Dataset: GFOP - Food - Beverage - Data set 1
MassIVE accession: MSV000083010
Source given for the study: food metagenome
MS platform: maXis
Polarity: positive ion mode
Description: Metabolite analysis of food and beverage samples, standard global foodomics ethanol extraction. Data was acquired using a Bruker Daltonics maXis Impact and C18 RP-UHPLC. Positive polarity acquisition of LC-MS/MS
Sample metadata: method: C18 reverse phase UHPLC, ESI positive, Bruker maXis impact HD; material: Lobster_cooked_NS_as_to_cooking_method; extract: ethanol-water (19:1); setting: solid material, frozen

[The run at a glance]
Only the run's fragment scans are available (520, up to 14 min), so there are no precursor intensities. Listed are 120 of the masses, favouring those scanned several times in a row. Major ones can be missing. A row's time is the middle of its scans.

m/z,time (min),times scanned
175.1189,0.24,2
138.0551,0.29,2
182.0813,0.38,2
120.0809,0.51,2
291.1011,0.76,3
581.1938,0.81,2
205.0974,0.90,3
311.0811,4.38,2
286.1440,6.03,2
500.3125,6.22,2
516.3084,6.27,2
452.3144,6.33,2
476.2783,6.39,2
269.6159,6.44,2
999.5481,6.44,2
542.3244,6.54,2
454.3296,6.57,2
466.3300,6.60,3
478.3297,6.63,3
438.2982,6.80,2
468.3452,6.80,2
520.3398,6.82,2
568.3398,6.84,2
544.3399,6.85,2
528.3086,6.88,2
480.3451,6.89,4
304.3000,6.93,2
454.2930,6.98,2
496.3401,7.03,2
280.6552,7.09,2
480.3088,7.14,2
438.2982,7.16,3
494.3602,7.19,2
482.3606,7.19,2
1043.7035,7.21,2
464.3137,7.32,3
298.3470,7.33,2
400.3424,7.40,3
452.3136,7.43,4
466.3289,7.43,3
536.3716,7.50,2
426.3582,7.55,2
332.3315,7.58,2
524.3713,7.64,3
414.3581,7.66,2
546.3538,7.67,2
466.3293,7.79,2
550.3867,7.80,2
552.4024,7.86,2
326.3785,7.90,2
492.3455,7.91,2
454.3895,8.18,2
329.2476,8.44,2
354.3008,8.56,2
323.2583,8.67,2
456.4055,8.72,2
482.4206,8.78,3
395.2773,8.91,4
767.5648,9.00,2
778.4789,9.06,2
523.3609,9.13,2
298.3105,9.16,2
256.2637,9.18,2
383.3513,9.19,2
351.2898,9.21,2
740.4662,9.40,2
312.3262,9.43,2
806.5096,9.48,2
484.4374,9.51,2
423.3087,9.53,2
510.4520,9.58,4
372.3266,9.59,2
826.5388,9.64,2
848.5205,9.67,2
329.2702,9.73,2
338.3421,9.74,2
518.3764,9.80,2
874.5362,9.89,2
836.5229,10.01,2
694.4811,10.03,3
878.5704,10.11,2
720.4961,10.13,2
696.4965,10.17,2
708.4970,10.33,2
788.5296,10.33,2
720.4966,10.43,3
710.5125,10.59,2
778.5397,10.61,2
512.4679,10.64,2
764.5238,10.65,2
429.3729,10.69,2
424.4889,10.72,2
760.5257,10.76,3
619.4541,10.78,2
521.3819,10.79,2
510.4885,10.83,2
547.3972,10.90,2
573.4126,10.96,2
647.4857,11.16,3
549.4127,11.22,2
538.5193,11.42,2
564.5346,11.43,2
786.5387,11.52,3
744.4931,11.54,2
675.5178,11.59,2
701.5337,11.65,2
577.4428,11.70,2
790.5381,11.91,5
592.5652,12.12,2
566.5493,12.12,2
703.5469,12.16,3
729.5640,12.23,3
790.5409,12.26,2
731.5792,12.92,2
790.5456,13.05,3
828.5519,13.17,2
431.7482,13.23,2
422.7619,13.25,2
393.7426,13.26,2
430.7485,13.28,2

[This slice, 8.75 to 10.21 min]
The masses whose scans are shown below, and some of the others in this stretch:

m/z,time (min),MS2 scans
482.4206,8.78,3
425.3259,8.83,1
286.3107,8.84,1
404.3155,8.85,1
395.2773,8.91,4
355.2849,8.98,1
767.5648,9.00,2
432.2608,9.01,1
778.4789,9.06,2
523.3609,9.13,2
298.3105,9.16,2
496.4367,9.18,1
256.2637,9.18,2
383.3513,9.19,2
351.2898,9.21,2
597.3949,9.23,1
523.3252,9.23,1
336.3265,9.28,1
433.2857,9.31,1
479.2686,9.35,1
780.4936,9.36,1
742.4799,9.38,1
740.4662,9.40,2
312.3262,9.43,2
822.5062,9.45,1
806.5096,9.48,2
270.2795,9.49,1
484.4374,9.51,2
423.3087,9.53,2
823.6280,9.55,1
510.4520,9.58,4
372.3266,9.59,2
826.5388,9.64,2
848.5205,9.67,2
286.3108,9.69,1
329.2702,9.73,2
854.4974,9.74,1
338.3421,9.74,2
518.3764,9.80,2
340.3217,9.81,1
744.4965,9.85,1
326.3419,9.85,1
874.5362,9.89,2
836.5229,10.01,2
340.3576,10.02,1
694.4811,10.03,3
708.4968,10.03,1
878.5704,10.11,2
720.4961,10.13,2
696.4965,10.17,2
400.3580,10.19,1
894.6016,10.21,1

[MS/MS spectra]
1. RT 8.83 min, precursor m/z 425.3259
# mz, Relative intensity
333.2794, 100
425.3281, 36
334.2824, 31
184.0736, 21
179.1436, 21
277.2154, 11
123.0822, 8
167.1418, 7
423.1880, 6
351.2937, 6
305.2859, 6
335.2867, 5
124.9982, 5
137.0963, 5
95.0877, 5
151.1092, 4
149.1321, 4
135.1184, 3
Fragment formulas: 333.2794 C22H37O2+, 179.1436 C12H19O+. C25H45O5+; most likely C25H44O5 as [M+H]+. No structure assigned. (p = 0.95).
Ranked candidates for C25H44O5 [M+H]+:
  CCCCCc1oc(CCCCCCCCCCC(=O)OCC(O)CO)c(C)c1C (in silico) (0.16)
  CCCCCc1oc(CCCCCCCCCCC(=O)OC(CO)CO)c(C)c1C (in silico) (0.05)
  something else (0.79)

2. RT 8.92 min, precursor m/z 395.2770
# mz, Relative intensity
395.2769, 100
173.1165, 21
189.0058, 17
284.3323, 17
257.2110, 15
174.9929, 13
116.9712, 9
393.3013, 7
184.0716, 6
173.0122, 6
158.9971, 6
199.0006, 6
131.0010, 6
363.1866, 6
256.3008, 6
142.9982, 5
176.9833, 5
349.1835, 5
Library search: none. No confident formula. By mass alone: 142.9982 C5H3O5+.

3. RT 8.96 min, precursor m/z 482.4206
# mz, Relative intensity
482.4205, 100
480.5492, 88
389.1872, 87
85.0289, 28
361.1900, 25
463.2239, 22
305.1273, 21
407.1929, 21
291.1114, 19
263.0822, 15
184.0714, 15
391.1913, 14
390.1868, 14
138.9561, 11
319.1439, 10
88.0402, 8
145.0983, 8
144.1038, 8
Composition C29H56NO4+; not identified further. This scan alone may not settle the call. Much of the strong signal is not assigned to this ion.

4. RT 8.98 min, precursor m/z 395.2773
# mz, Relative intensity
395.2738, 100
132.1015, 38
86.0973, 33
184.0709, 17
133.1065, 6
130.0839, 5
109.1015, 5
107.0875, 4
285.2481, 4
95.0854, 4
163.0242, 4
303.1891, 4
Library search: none. No confident formula. By mass alone: 109.1015 C8H13+, 95.0854 C7H11+.

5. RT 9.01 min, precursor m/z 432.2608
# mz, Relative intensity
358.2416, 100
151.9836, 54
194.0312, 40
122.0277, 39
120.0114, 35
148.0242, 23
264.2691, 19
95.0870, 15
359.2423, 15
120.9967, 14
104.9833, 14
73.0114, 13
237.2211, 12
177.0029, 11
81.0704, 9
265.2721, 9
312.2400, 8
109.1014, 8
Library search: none. No confident formula. By mass alone: 109.1014 C8H13+, 81.0704 C6H9+.

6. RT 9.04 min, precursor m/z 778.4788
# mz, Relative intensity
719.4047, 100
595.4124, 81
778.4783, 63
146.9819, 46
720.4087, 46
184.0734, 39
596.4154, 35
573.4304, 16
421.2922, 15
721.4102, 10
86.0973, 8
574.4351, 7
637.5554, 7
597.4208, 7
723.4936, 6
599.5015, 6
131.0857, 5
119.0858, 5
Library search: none. No confident formula. Losses from the precursor: C3H9N to 719.4047. By mass alone: 131.0857 C10H11+.

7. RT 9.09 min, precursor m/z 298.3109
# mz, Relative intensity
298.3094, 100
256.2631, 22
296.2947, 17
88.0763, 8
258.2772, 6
Peaks explained: 256.2631 C16H34NO+, 88.0763 C4H10NO+. C19H40NO+; most likely C19H39NO as [M+H]+. No structure assigned. (p = 0.89).
Ranked candidates for C19H39NO [M+H]+:
  Palmitoylisopropylamide, CCCCCCCCCCCCCCCC(=O)NC(C)C (0.35)
  Hexadecanoic acid propylamide, CCCCCCCCCCCCCCCC(=O)NCCC (0.09)
  something else (0.56)

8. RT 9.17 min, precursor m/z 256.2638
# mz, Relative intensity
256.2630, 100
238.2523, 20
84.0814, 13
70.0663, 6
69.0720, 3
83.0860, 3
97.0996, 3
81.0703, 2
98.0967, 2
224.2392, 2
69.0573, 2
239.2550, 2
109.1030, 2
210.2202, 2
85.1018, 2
Fragment formulas: 98.0967 C6H12N+, 85.1018 C6H13+, 84.0814 C5H10N+, 83.0860 C6H11+, 81.0703 C6H9+. C16H34NO+; most likely C16H33NO as [M+H]+. No structure assigned.

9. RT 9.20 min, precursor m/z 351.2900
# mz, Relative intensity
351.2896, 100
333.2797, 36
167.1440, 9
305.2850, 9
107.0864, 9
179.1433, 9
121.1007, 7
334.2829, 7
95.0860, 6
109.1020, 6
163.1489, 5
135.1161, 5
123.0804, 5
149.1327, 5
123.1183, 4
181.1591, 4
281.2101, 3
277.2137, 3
Peaks explained: 333.2797 C22H37O2+, 167.1440 C11H19O+. Tentatively 3,4-Dimethyl-5-pentyl-2-furanundecanoic acid, CCCCCc1oc(CCCCCCCCCCC(=O)O)c(C)c1C or a related isomer (C22H38O3, [M+H]+). (p = 0.52).
Ranked candidates for C22H38O3 [M+H]+:
  3,4-Dimethyl-5-pentyl-2-furanundecanoic acid, CCCCCc1oc(CCCCCCCCCCC(=O)O)c(C)c1C (0.41)
  11-(5-hexyl-4-methylfuran-2-yl)undecanoic acid, CCCCCCc1oc(CCCCCCCCCCC(=O)O)cc1C (0.04)
  something else (0.55)

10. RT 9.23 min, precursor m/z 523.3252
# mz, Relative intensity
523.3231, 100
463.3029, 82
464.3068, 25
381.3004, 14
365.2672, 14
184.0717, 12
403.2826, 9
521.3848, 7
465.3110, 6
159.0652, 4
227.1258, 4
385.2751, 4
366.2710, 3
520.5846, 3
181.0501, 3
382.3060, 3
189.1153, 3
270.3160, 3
Peaks explained: 463.3029 C25H44NaO6+, 403.2826 C23H40NaO4+, 381.3004 C23H41O4+, 365.2672 C20H38NaO4+, 227.1258 C10H20NaO4+, 159.0652 C7H11O4+. C27H48NaO8+; most likely C27H48O8 as [M+Na]+. No structure assigned. (p = 0.94).
Ranked candidates for C27H48O8 [M+Na]+:
  2,3-diacetyloxypropyl 12-acetyloxyoctadecanoate, CCCCCCC(CCCCCCCCCCC(=O)OCC(COC(C)=O)OC(C)=O)OC(C)=O (0.18)
  CCCCCCCC(CCCCCCCCCC(=O)OCC(COC(C)=O)OC(C)=O)OC(C)=O (0.09)
  2,3-diacetyloxypropyl 3-acetyloxyoctadecanoate, CCCCCCCCCCCCCCCC(CC(=O)OCC(COC(C)=O)OC(C)=O)OC(C)=O (0.05)
  1,3-diacetyloxypropan-2-yl 12-acetyloxyoctadecanoate, CCCCCCC(CCCCCCCCCCC(=O)OC(COC(C)=O)COC(C)=O)OC(C)=O (0.05)
  1,3-diacetyloxypropan-2-yl 9-acetyloxyoctadecanoate, CCCCCCCCCC(CCCCCCCC(=O)OC(COC(C)=O)COC(C)=O)OC(C)=O (0.04)
  something else (0.59)

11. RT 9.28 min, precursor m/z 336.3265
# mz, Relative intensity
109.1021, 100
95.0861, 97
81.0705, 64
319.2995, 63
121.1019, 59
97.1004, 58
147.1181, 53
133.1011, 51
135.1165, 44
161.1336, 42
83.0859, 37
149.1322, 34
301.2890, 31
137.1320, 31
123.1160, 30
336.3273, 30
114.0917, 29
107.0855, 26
Fragments: 319.2995 C22H39O+, 109.1021 C8H13+, 95.0861 C7H11+, 81.0705 C6H9+. C22H42NO+; most likely C22H41NO as [M+H]+. No structure assigned. (p = 0.94)

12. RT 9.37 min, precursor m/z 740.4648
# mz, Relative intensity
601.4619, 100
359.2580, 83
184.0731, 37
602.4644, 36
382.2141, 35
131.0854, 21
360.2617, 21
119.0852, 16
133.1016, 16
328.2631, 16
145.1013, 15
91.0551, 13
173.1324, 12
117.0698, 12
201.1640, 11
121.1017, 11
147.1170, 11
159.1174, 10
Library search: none. No confident formula. By mass alone: 173.1324 C13H17+, 145.1013 C11H13+, 133.1016 C10H13+, 131.0854 C10H11+, 119.0852 C9H11+.

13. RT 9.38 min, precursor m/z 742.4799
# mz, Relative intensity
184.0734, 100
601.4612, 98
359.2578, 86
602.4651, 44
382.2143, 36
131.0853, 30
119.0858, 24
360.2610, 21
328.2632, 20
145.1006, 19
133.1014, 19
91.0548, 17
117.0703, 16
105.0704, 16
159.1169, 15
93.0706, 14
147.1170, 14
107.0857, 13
Assigned ions: 382.2143 C20H33NO4P+, 359.2578 C23H35O3+, 328.2632 C22H34NO+, 145.1006 C11H13+, 131.0853 C10H11+, 119.0858 C9H11+. Best ion formula, uncertain: C43H69NO7P+. (p = 0.66)

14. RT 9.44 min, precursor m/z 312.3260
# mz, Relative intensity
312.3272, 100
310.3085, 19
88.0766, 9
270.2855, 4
Best ion formula, uncertain: C20H42NO+.

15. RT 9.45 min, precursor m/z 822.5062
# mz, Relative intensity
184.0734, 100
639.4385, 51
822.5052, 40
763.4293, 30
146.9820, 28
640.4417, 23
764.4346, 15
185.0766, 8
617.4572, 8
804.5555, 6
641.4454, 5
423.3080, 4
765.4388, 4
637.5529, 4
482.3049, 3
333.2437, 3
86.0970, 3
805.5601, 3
Assigned ions: 423.3080 C23H44NaO5+, 146.9820 C2H5NaO4P+. Composition C46H74NNaO8P+; not identified further. (p = 0.98)

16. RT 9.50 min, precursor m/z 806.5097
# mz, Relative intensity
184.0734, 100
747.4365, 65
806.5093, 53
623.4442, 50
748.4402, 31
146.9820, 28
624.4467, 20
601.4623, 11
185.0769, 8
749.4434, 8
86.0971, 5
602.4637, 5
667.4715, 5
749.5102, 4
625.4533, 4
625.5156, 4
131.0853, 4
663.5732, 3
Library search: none. No confident formula. Losses from the precursor: C3H9N to 747.4365. By mass alone: 86.0971 C5H12N+.

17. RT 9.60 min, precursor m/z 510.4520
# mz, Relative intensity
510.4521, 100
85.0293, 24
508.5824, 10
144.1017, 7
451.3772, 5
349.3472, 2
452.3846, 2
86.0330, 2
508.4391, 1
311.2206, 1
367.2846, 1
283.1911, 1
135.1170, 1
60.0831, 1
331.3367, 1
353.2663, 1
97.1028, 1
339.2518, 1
Fragments: 367.2846 C22H39O4+, 349.3472 C24H45O+, 283.1911 C16H27O4+, 144.1017 C7H14NO2+, 135.1170 C10H15+, 85.0293 C4H5O2+. Lipid: CAR 24:1 (C31H59NO4, [M+H]+).

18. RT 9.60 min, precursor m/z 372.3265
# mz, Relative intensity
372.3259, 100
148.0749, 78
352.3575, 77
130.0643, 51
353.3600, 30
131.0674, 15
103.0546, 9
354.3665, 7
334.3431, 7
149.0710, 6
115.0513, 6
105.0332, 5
Composition C25H42NO+; not identified further. This scan alone may not settle the call.

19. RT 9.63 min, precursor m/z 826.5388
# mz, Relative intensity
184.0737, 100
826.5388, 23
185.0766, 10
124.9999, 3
PC 40:10, C48H76NO8P, [M+H]+; phosphatidylcholine by its class-specific fragments.

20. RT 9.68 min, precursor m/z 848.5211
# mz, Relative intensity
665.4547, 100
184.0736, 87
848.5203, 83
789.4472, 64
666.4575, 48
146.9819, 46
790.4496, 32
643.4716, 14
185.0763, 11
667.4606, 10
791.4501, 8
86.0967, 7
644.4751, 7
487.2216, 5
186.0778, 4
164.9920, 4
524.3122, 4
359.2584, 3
Appears at about the same time as scan 19, and the two masses fit one molecule, C48H76NO8P, as [M+H]+ there and [M+Na]+ here. Assigned ions: 789.4472 C45H67NaO8P+, 146.9819 C2H5NaO4P+, 86.0967 C5H12N+. Probably PC 40:10, C48H76NO8P, as [M+Na]+. (p = 0.73)

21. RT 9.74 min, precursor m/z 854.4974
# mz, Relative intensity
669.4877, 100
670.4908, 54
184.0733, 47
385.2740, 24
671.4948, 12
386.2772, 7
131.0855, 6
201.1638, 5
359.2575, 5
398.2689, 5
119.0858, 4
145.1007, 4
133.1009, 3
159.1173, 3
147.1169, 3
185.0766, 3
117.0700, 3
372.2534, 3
Assigned ions: 385.2740 C25H37O3+, 359.2575 C23H35O3+, 201.1638 C15H21+, 131.0855 C10H11+. phosphatidylserine; PS 42:11; C48H72NO10P; [M+H]+. Sum composition; the individual chains are not resolved.

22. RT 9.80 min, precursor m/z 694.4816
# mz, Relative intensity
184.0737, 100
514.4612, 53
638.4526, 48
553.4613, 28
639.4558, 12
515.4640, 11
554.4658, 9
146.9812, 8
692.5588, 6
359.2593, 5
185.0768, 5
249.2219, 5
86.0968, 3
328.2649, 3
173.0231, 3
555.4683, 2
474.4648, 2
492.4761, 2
Peaks explained: 514.4612 C34H60NO2+, 359.2593 C23H35O3+, 249.2219 C17H29O+. Best ion formula, uncertain: C39H69NO7P+. (p = 0.76)

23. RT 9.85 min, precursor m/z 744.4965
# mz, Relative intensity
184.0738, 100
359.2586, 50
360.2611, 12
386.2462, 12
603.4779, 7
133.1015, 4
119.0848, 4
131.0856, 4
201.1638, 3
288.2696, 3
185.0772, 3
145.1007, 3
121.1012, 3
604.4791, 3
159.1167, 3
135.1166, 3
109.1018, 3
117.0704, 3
Fragment formulas: 386.2462 C20H37NO4P+, 359.2586 C23H35O3+. Best ion formula, uncertain: C43H71NO7P+. (p = 0.86) Class: Glycerophospholipids.

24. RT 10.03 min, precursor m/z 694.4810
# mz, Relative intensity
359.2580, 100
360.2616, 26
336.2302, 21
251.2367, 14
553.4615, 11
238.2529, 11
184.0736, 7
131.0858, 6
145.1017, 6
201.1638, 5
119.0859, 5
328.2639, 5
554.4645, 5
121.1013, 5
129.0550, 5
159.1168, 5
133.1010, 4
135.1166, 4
Assigned product ions: 359.2580 C23H35O3+, 336.2302 C16H35NO4P+, 251.2367 C17H31O+, 238.2529 C16H32N+. Composition C39H69NO7P+; not identified further. (p = 0.99) Class: Glycerophospholipids.

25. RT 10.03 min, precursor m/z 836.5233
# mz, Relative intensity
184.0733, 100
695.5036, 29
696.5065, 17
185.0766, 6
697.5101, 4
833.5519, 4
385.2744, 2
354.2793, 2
Best ion formula, uncertain: C49H75NO8P+. (p = 0.59)

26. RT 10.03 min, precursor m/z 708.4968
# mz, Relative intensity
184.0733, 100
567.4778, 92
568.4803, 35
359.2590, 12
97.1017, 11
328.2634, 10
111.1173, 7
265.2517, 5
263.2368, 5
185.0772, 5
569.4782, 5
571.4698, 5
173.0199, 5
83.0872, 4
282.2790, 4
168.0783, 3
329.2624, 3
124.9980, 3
Fragments: 359.2590 C23H35O3+, 328.2634 C22H34NO+, 97.1017 C7H13+. Best ion formula, uncertain: C40H71NO7P+. (p = 0.86)

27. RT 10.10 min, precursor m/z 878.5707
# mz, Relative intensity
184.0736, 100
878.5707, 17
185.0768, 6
Probably PC 44:12, C52H80NO8P, as [M+H]+. (p = 0.83)

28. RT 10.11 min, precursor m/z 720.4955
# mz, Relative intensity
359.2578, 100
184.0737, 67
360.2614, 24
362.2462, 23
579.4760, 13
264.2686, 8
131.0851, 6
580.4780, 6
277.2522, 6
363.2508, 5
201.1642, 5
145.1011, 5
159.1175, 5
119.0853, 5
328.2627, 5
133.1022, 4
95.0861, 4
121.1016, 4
Peaks explained: 362.2462 C18H37NO4P+, 359.2578 C23H35O3+, 264.2686 C18H34N+, 131.0851 C10H11+. Composition C41H71NO7P+; not identified further. (p = 0.98)

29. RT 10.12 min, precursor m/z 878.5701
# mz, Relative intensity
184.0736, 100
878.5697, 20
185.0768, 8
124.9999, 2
PC 44:12, C52H80NO8P, [M+H]+; phosphatidylcholine by its class-specific fragments.

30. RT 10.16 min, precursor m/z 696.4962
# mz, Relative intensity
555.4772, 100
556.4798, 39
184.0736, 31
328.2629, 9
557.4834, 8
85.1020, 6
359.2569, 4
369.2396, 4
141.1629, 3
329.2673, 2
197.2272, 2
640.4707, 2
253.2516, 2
Assigned product ions: 555.4772 C37H63O3+, 328.2629 C22H34NO+. Composition C39H71NO7P+; not identified further. (p = 0.97) Class: Glycerophospholipids.

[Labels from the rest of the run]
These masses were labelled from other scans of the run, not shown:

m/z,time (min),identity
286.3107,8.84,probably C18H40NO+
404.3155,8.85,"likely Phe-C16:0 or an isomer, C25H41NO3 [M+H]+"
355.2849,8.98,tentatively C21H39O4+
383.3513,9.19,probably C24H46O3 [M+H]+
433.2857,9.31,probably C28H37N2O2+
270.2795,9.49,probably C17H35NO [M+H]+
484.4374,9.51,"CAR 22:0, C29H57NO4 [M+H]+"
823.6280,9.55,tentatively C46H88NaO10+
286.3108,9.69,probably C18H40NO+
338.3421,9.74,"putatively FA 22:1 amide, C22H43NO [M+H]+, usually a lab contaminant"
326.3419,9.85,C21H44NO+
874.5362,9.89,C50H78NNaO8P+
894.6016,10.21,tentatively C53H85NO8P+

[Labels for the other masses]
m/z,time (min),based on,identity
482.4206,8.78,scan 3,probably C29H56NO4+ (the spectrum may be mixed)
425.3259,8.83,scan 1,probably C25H44O5 [M+H]+
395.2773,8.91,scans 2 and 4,unknown
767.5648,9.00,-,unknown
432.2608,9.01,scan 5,unknown
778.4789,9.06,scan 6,unknown
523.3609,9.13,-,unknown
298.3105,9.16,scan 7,probably C19H39NO [M+H]+
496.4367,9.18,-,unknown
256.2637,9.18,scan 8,probably C16H33NO [M+H]+
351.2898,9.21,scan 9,"tentatively 3,4-Dimethyl-5-pentyl-2-furanundecanoic acid or an isomer, C22H38O3 [M+H]+"
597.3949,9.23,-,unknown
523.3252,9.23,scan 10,probably C27H48O8 [M+Na]+
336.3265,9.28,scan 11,probably C22H41NO [M+H]+
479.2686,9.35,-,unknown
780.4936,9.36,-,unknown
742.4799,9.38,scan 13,tentatively C43H69NO7P+
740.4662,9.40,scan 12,unknown
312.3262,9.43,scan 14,tentatively C20H42NO+
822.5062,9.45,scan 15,C46H74NNaO8P+
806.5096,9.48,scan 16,unknown
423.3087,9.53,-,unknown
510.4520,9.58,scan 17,"CAR 24:1, C31H59NO4 [M+H]+"
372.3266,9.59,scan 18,probably C25H42NO+
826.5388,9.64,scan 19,"PC 40:10, C48H76NO8P [M+H]+"
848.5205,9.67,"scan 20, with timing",probably [M+Na]+ of the molecule that gives 826.5388 (PC 40:10)
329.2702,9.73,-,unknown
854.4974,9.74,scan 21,"PS 42:11, C48H72NO10P [M+H]+"
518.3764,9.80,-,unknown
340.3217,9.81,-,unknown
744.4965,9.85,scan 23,tentatively C43H71NO7P+
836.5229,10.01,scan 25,tentatively C49H75NO8P+
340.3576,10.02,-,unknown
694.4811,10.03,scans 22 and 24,tentatively C39H69NO7P+
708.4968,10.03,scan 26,tentatively C40H71NO7P+
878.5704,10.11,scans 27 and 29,"likely PC 44:12, C52H80NO8P [M+H]+"
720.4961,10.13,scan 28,C41H71NO7P+
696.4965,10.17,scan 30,C39H71NO7P+
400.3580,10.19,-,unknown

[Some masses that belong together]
- At 9.64 min, 2 masses probably come from one molecule, PC 40:10 (C48H76NO8P): 826.5388 [M+H]+ and 848.5205 [M+Na]+.